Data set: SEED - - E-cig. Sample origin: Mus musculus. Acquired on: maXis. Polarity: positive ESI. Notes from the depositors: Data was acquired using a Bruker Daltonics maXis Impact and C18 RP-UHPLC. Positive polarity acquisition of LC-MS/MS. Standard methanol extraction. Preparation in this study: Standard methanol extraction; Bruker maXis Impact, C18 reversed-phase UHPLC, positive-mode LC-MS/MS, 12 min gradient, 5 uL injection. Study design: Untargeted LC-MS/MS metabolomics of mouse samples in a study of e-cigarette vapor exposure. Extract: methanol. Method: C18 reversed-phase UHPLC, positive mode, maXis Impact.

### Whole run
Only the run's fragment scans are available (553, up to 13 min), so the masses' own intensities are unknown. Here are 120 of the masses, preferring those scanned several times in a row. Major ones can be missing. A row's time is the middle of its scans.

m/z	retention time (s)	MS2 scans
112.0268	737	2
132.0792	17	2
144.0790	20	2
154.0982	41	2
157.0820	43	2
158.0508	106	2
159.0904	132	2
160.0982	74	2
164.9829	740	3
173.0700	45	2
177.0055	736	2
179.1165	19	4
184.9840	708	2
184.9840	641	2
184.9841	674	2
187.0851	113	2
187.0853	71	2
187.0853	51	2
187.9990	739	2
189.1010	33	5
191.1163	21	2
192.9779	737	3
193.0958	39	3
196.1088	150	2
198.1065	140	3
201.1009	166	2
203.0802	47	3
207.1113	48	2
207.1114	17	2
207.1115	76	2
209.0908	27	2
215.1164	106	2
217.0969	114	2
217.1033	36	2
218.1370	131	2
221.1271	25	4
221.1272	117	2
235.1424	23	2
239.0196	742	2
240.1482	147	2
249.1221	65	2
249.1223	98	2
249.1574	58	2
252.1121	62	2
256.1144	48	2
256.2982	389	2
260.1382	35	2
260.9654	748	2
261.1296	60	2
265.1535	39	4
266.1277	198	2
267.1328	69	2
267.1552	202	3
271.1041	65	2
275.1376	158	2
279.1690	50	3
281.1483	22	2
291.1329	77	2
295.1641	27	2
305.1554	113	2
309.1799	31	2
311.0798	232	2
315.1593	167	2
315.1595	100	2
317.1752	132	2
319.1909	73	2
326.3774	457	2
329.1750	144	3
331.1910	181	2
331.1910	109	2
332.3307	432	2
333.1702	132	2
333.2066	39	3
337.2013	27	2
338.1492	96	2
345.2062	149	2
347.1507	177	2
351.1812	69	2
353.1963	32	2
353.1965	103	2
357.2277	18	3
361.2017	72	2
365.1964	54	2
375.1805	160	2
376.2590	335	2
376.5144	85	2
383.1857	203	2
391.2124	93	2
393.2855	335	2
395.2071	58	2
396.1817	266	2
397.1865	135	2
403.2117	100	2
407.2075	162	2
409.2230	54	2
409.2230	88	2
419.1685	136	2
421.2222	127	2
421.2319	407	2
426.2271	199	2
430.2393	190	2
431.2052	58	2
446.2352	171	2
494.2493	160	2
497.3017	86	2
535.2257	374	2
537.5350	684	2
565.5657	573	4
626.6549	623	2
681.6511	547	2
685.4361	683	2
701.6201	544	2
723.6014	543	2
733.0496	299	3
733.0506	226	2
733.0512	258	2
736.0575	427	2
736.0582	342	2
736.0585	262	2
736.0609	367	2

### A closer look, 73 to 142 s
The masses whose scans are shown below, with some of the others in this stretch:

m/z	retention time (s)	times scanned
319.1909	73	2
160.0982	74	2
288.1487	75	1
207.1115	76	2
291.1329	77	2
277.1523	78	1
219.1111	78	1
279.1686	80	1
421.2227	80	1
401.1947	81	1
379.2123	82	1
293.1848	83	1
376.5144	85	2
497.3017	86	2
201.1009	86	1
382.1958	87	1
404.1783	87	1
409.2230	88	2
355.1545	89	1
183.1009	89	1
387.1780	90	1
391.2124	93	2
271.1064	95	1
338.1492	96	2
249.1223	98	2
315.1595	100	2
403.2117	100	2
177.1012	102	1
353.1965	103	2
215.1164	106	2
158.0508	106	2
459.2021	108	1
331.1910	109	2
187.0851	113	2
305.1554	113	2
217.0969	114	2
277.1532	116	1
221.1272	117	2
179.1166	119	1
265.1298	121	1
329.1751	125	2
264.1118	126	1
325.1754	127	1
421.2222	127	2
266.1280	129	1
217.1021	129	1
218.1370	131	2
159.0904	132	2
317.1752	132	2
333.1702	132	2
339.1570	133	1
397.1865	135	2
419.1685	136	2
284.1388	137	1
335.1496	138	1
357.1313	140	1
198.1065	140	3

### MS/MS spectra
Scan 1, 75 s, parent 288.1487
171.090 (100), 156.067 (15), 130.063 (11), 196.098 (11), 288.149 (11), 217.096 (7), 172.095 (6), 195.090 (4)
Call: Ion formula probably C16H22N3S+. (p = 0.59).
Peak assignments: 288.149 precursor; 195.090 C13H11N2+; 156.067 C10H8N2+•

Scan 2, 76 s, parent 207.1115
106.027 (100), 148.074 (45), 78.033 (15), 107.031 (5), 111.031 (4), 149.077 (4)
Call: Likely formula C11H14N2O2 ([M+H]+, ion C11H15N2O2+). (p = 0.92). Class: Organooxygen compounds.
Peak assignments: 148.074 C9H10NO+ (C2H5NO lost); 106.027 C6H4NO+; 78.033 C5H4N+
Structure candidates for C11H14N2O2 [M+H]+, most likely first: N-methyl-N-(4-oxo-4-pyridin-3-ylbutyl)formamide, CN(C=O)CCCC(=O)c1cccnc1, p=0.44; none of these, p=0.56

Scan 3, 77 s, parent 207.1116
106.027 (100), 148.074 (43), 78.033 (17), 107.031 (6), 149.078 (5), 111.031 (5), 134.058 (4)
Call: Likely formula C11H14N2O2 ([M+H]+, ion C11H15N2O2+). (p = 0.92).
Peak assignments: 148.074 C9H10NO+ (C2H5NO lost); 134.058 C8H8NO+ (C3H7NO lost); 106.027 C6H4NO+; 78.033 C5H4N+
Structure candidates for C11H14N2O2 [M+H]+, most likely first: N-methyl-N-(4-oxo-4-pyridin-3-ylbutyl)formamide, CN(C=O)CCCC(=O)c1cccnc1, p=0.44; none of these, p=0.56

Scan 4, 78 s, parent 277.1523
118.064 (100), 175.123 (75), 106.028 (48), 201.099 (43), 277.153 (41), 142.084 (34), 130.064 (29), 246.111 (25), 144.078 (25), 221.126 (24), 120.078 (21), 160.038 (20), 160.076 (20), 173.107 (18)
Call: Ion formula probably C15H21N2O3+. This ion alone may not settle the call. (p = 0.73).
Peak assignments: 277.153 precursor; 246.111 C14H16NO3+ (CH5N lost); 221.126 C12H17N2O2+ (C3H4O lost); 201.099 C12H13N2O+ (C3H8O2 lost); 160.038 C9H6NO2+; 144.078 C10H10N+; 142.084 C7H12NO2+; 118.064 C8H8N+; 106.028 C6H4NO+

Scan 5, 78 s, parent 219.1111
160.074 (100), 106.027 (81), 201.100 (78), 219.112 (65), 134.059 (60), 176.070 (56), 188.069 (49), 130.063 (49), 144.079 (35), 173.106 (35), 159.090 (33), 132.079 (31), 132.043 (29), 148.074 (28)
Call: Ion formula probably C12H15N2O2+. (p = 0.80).
Peak assignments: 219.112 precursor; 201.100 C12H13N2O+ (H2O lost); 188.069 C11H10NO2+ (CH5N lost); 173.106 C11H13N2+ (CH2O2 lost); 160.074 C10H10NO+ (C2H5NO lost); 148.074 C9H10NO+ (C3H5NO lost); 144.079 C10H10N+ (C2H5NO2 lost); 134.059 C8H8NO+ (C4H7NO lost); 132.043 C8H6NO+ (C4H9NO lost); 106.027 C6H4NO+

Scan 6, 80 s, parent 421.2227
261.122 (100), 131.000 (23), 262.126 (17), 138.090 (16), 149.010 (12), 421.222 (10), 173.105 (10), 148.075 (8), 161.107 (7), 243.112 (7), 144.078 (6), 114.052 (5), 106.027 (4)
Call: By mass alone: 173.105 C11H13N2+, 144.078 C10H10N+, 138.090 C8H12NO+. No confident formula. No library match.

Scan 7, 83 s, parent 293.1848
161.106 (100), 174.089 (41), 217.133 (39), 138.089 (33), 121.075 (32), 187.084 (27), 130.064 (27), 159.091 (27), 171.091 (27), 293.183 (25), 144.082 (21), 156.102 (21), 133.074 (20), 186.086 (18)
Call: Likely formula C16H24N2O3 ([M+H]+, ion C16H25N2O3+). (p = 0.70).
Peak assignments: 293.183 precursor; 174.089 C11H12NO+; 161.106 C10H13N2+; 138.089 C8H12NO+; 133.074 C8H9N2+; 121.075 C7H9N2+

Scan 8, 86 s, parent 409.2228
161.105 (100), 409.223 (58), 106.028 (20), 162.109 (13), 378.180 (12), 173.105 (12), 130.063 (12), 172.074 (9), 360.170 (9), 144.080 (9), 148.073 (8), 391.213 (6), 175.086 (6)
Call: Mass differences fit CH5N to 378.180. By mass alone: 173.105 C11H13N2+, 161.105 C10H13N2+, 144.080 C10H10N+. No confident formula. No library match.

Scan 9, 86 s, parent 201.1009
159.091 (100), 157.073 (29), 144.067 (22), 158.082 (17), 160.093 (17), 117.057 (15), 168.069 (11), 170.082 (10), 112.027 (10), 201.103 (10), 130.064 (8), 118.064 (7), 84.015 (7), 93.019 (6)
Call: Likely formula C12H12N2O ([M+H]+, ion C12H13N2O+). (p = 0.78).
Peak assignments: 170.082 C11H10N2+•; 158.082 C10H10N2+•; 157.073 C10H9N2+ (C2H4O lost); 144.067 C9H8N2+•; 118.064 C8H8N+ (C4H5NO lost)
Structure candidates for C12H12N2O [M+H]+, most likely first: 1-(5-methyl-1-phenylpyrazol-4-yl)ethanone, CC(=O)c1cnn(-c2ccccc2)c1C, p=0.19; none of these, p=0.81

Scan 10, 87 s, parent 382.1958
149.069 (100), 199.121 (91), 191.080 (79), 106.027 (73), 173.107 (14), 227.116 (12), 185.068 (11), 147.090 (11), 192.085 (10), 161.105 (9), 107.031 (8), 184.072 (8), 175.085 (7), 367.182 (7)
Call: By mass alone: 161.105 C10H13N2+, 147.090 C9H11N2+. No confident formula. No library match.

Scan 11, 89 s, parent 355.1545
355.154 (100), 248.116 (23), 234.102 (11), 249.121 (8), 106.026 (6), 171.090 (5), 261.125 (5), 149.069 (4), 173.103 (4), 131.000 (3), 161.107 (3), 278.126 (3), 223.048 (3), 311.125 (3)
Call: No confident formula. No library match.

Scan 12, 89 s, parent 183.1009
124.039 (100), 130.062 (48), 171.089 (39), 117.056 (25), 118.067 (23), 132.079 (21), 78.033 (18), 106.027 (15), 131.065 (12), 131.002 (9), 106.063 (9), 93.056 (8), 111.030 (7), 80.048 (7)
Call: By mass alone: 124.039 C6H6NO2+. No confident formula. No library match.

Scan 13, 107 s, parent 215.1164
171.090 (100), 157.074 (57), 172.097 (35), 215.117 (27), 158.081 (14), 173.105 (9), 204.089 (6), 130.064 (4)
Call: Likely formula C13H14N2O ([M+H]+, ion C13H15N2O+). (p = 0.91).
Peak assignments: 215.117 precursor; 173.105 C11H13N2+ (C2H2O lost); 158.081 C10H10N2+•; 157.074 C10H9N2+ (C3H6O lost)

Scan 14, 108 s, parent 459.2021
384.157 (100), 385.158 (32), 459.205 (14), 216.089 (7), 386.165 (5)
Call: [M+H]+ of C23H30N4O4S; a weak lead is Lexipafant, CCOC(=O)C(CC(C)C)N(C)S(=O)(=O)c1ccc(Cn2c(C)nc3cnccc32)cc1 or something close to it. (p = 0.56)

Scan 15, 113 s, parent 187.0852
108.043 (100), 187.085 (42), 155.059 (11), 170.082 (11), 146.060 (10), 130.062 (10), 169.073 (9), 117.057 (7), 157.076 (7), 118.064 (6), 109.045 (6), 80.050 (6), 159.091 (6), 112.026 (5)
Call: Likely formula C11H10N2O ([M+H]+, ion C11H11N2O+). The call may need more than this one scan. (p = 0.70).
Peak assignments: 187.085 precursor; 170.082 C11H10N2+•; 155.059 C10H7N2+ (CH4O lost); 118.064 C8H8N+ (C3H3NO lost); 108.043 C6H6NO+ (C5H5N lost)
Structure candidates for C11H10N2O [M+H]+, most likely first: 1-methyl-5-pyridin-3-ylpyrrole-2-carbaldehyde, Cn1c(C=O)ccc1-c1cccnc1, p=0.20; none of these, p=0.80

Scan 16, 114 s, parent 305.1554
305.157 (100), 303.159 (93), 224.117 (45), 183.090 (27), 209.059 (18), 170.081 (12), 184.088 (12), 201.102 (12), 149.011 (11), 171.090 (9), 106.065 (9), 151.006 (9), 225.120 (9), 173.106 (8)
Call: No confident formula. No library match.

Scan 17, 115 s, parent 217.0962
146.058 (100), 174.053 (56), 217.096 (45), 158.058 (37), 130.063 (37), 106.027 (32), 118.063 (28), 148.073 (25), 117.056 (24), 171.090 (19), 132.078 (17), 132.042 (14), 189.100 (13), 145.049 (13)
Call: Candidate ion formulas, none certain: C12H13N2O2+, score 0.73. If C12H13N2O2+: assigned ions: 189.100 C11H13N2O+, 174.053 C10H8NO2+, 158.058 C10H8NO+, 146.058 C9H8NO+, 118.063 C8H8N+, 106.027 C6H4NO+. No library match.

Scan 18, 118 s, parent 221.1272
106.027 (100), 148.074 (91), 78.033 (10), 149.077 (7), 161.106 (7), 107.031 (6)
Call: Candidate ion formulas, none certain: C12H17N2O2+, score 0.67. Top candidate: [M+H]+ of C12H16N2O2. If C12H17N2O2+: fragment formulas: 161.106 C10H13N2+, 148.074 C9H10NO+, 106.027 C6H4NO+, 78.033 C5H4N+. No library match.

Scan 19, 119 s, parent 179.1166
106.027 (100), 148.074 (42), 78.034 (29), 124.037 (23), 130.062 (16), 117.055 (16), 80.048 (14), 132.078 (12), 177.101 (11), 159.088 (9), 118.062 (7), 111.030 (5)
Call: Composition C10H15N2O+; not identified further. (p = 1.00).
Peak assignments: 148.074 C9H10NO+ (CH5N lost); 117.055 C8H7N+•; 106.027 C6H4NO+ (C4H11N lost); 80.048 C5H6N+ (C5H9NO lost); 78.034 C5H4N+

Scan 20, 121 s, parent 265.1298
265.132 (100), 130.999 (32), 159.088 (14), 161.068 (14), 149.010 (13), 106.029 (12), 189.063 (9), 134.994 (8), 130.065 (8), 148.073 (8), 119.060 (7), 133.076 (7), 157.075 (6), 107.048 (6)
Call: By mass alone: 107.048 C7H7O+. No confident formula. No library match.

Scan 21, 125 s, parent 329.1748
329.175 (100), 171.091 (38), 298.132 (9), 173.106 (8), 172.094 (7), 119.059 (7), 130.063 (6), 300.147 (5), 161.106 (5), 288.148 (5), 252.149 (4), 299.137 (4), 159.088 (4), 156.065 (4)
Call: Probably not a sample metabolite as such: calcium adduct ion, CaC17H27N3O+. (p = 0.52)

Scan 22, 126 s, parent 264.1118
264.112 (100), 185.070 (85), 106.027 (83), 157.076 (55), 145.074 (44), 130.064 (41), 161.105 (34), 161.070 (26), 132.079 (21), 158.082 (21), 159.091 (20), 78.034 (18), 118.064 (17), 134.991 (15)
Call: Candidate ion formulas, none certain: C14H19NO2P+, score 0.76. Top candidate: [M+H]+ of C14H18NO2P. If C14H19NO2P+: fragment formulas: 185.070 C9H14O2P+, 161.070 C7H14O2P+. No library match.

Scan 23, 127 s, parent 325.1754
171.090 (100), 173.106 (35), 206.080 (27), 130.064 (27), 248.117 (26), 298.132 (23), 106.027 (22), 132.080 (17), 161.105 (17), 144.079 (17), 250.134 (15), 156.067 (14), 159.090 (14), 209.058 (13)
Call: By mass alone: 161.105 C10H13N2+, 144.079 C10H10N+. No confident formula. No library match.

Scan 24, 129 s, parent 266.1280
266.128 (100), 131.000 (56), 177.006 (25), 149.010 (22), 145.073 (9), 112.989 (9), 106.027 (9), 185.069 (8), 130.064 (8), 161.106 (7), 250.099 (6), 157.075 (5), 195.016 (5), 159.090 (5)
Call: By mass alone: 157.075 C10H9N2+. No confident formula. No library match.

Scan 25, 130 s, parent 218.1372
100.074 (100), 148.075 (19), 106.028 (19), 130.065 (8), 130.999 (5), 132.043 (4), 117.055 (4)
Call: Composition C10H20NO4+; not identified further. (p = 0.99).
Peak assignments: 148.075 C9H10NO+; 106.028 C6H4NO+; 100.074 C5H10NO+

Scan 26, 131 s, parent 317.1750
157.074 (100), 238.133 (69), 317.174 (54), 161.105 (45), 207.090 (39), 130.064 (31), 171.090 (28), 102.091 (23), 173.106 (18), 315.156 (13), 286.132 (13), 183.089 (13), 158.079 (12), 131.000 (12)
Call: Probably not a sample metabolite as such: calcium adduct ion, CaC16H27N3O+. (p = 0.53)

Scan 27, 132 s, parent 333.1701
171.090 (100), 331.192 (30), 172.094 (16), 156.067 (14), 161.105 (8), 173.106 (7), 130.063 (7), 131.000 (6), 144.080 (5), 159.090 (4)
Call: By mass alone: 173.106 C11H13N2+, 161.105 C10H13N2+. No confident formula. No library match.

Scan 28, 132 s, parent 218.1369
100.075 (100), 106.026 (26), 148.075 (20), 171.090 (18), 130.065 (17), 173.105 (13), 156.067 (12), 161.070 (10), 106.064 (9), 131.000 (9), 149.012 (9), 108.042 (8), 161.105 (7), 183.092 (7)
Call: By mass alone: 173.105 C11H13N2+, 161.105 C10H13N2+, 100.075 C5H10NO+. Candidate ion formulas, none certain: C10H20NO4+, score 0.23. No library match.

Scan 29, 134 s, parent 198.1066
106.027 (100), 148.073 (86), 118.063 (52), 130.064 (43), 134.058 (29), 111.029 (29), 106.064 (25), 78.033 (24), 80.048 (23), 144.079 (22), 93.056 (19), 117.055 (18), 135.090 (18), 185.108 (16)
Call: By mass alone: 80.048 C5H6N+, 78.033 C5H4N+. No confident formula. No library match.

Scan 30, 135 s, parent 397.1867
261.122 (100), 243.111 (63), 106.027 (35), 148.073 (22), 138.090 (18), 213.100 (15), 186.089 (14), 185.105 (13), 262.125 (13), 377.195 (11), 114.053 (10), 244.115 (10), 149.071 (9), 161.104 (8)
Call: By mass alone: 114.053 C5H8NO2+. No confident formula. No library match.

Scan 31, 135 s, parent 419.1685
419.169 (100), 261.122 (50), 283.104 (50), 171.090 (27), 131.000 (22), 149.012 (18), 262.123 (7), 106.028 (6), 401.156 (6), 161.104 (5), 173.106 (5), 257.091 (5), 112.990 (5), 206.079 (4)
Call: Mass differences fit H2O to 401.156. No confident formula. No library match.

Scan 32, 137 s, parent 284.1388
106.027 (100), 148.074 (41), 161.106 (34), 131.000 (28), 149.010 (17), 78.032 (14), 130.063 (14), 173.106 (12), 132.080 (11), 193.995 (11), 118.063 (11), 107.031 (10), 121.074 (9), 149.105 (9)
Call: By mass alone: 173.106 C11H13N2+, 149.105 C9H13N2+, 118.063 C8H8N+, 78.032 C5H4N+. No confident formula. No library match.

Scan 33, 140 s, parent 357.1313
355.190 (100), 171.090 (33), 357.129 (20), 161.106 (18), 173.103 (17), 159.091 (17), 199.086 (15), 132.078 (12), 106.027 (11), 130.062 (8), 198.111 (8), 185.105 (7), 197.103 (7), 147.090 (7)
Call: By mass alone: 147.090 C9H11N2+. No confident formula. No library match.

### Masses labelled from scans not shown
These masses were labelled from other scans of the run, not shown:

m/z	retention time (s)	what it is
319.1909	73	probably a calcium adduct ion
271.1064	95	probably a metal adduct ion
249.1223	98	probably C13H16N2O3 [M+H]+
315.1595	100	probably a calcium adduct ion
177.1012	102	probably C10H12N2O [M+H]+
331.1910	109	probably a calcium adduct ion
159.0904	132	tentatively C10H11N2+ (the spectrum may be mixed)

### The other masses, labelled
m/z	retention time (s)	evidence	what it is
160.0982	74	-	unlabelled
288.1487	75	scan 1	tentatively C16H22N3S+
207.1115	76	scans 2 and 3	probably C11H14N2O2 [M+H]+
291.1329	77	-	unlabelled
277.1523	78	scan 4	tentatively C15H21N2O3+
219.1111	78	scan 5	tentatively C12H15N2O2+
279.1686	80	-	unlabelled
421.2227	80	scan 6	unlabelled
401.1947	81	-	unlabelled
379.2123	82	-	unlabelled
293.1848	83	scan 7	probably C16H24N2O3 [M+H]+
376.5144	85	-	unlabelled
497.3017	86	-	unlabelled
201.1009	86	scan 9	probably C12H12N2O [M+H]+
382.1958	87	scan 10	unlabelled
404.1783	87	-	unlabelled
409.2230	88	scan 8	unlabelled
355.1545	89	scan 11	unlabelled
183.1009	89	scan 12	unlabelled
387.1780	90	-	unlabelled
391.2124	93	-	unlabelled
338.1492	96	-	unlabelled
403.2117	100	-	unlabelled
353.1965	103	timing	probably [2M+H]+ of the molecule that gives 177.1012 (C10H12N2O)
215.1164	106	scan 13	probably C13H14N2O [M+H]+
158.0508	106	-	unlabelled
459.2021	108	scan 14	tentatively Lexipafant or an isomer, C23H30N4O4S [M+H]+
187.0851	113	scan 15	probably C11H10N2O [M+H]+
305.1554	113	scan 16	unlabelled
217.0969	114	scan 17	unlabelled
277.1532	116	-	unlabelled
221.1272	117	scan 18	unlabelled
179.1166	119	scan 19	C10H15N2O+
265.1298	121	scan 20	unlabelled
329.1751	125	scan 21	probably a calcium adduct ion
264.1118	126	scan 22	unlabelled
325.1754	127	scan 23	unlabelled
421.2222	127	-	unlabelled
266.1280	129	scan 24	unlabelled
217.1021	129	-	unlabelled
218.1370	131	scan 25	C10H20NO4+
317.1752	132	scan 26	probably a calcium adduct ion
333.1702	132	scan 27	unlabelled
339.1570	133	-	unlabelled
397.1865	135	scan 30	unlabelled
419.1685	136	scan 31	unlabelled
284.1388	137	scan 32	unlabelled
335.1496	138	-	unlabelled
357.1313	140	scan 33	unlabelled
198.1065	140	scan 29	unlabelled

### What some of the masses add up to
- At 102 s, 2 masses probably come from one molecule, C10H12N2O: 177.1012 [M+H]+ and 353.1965 [2M+H]+.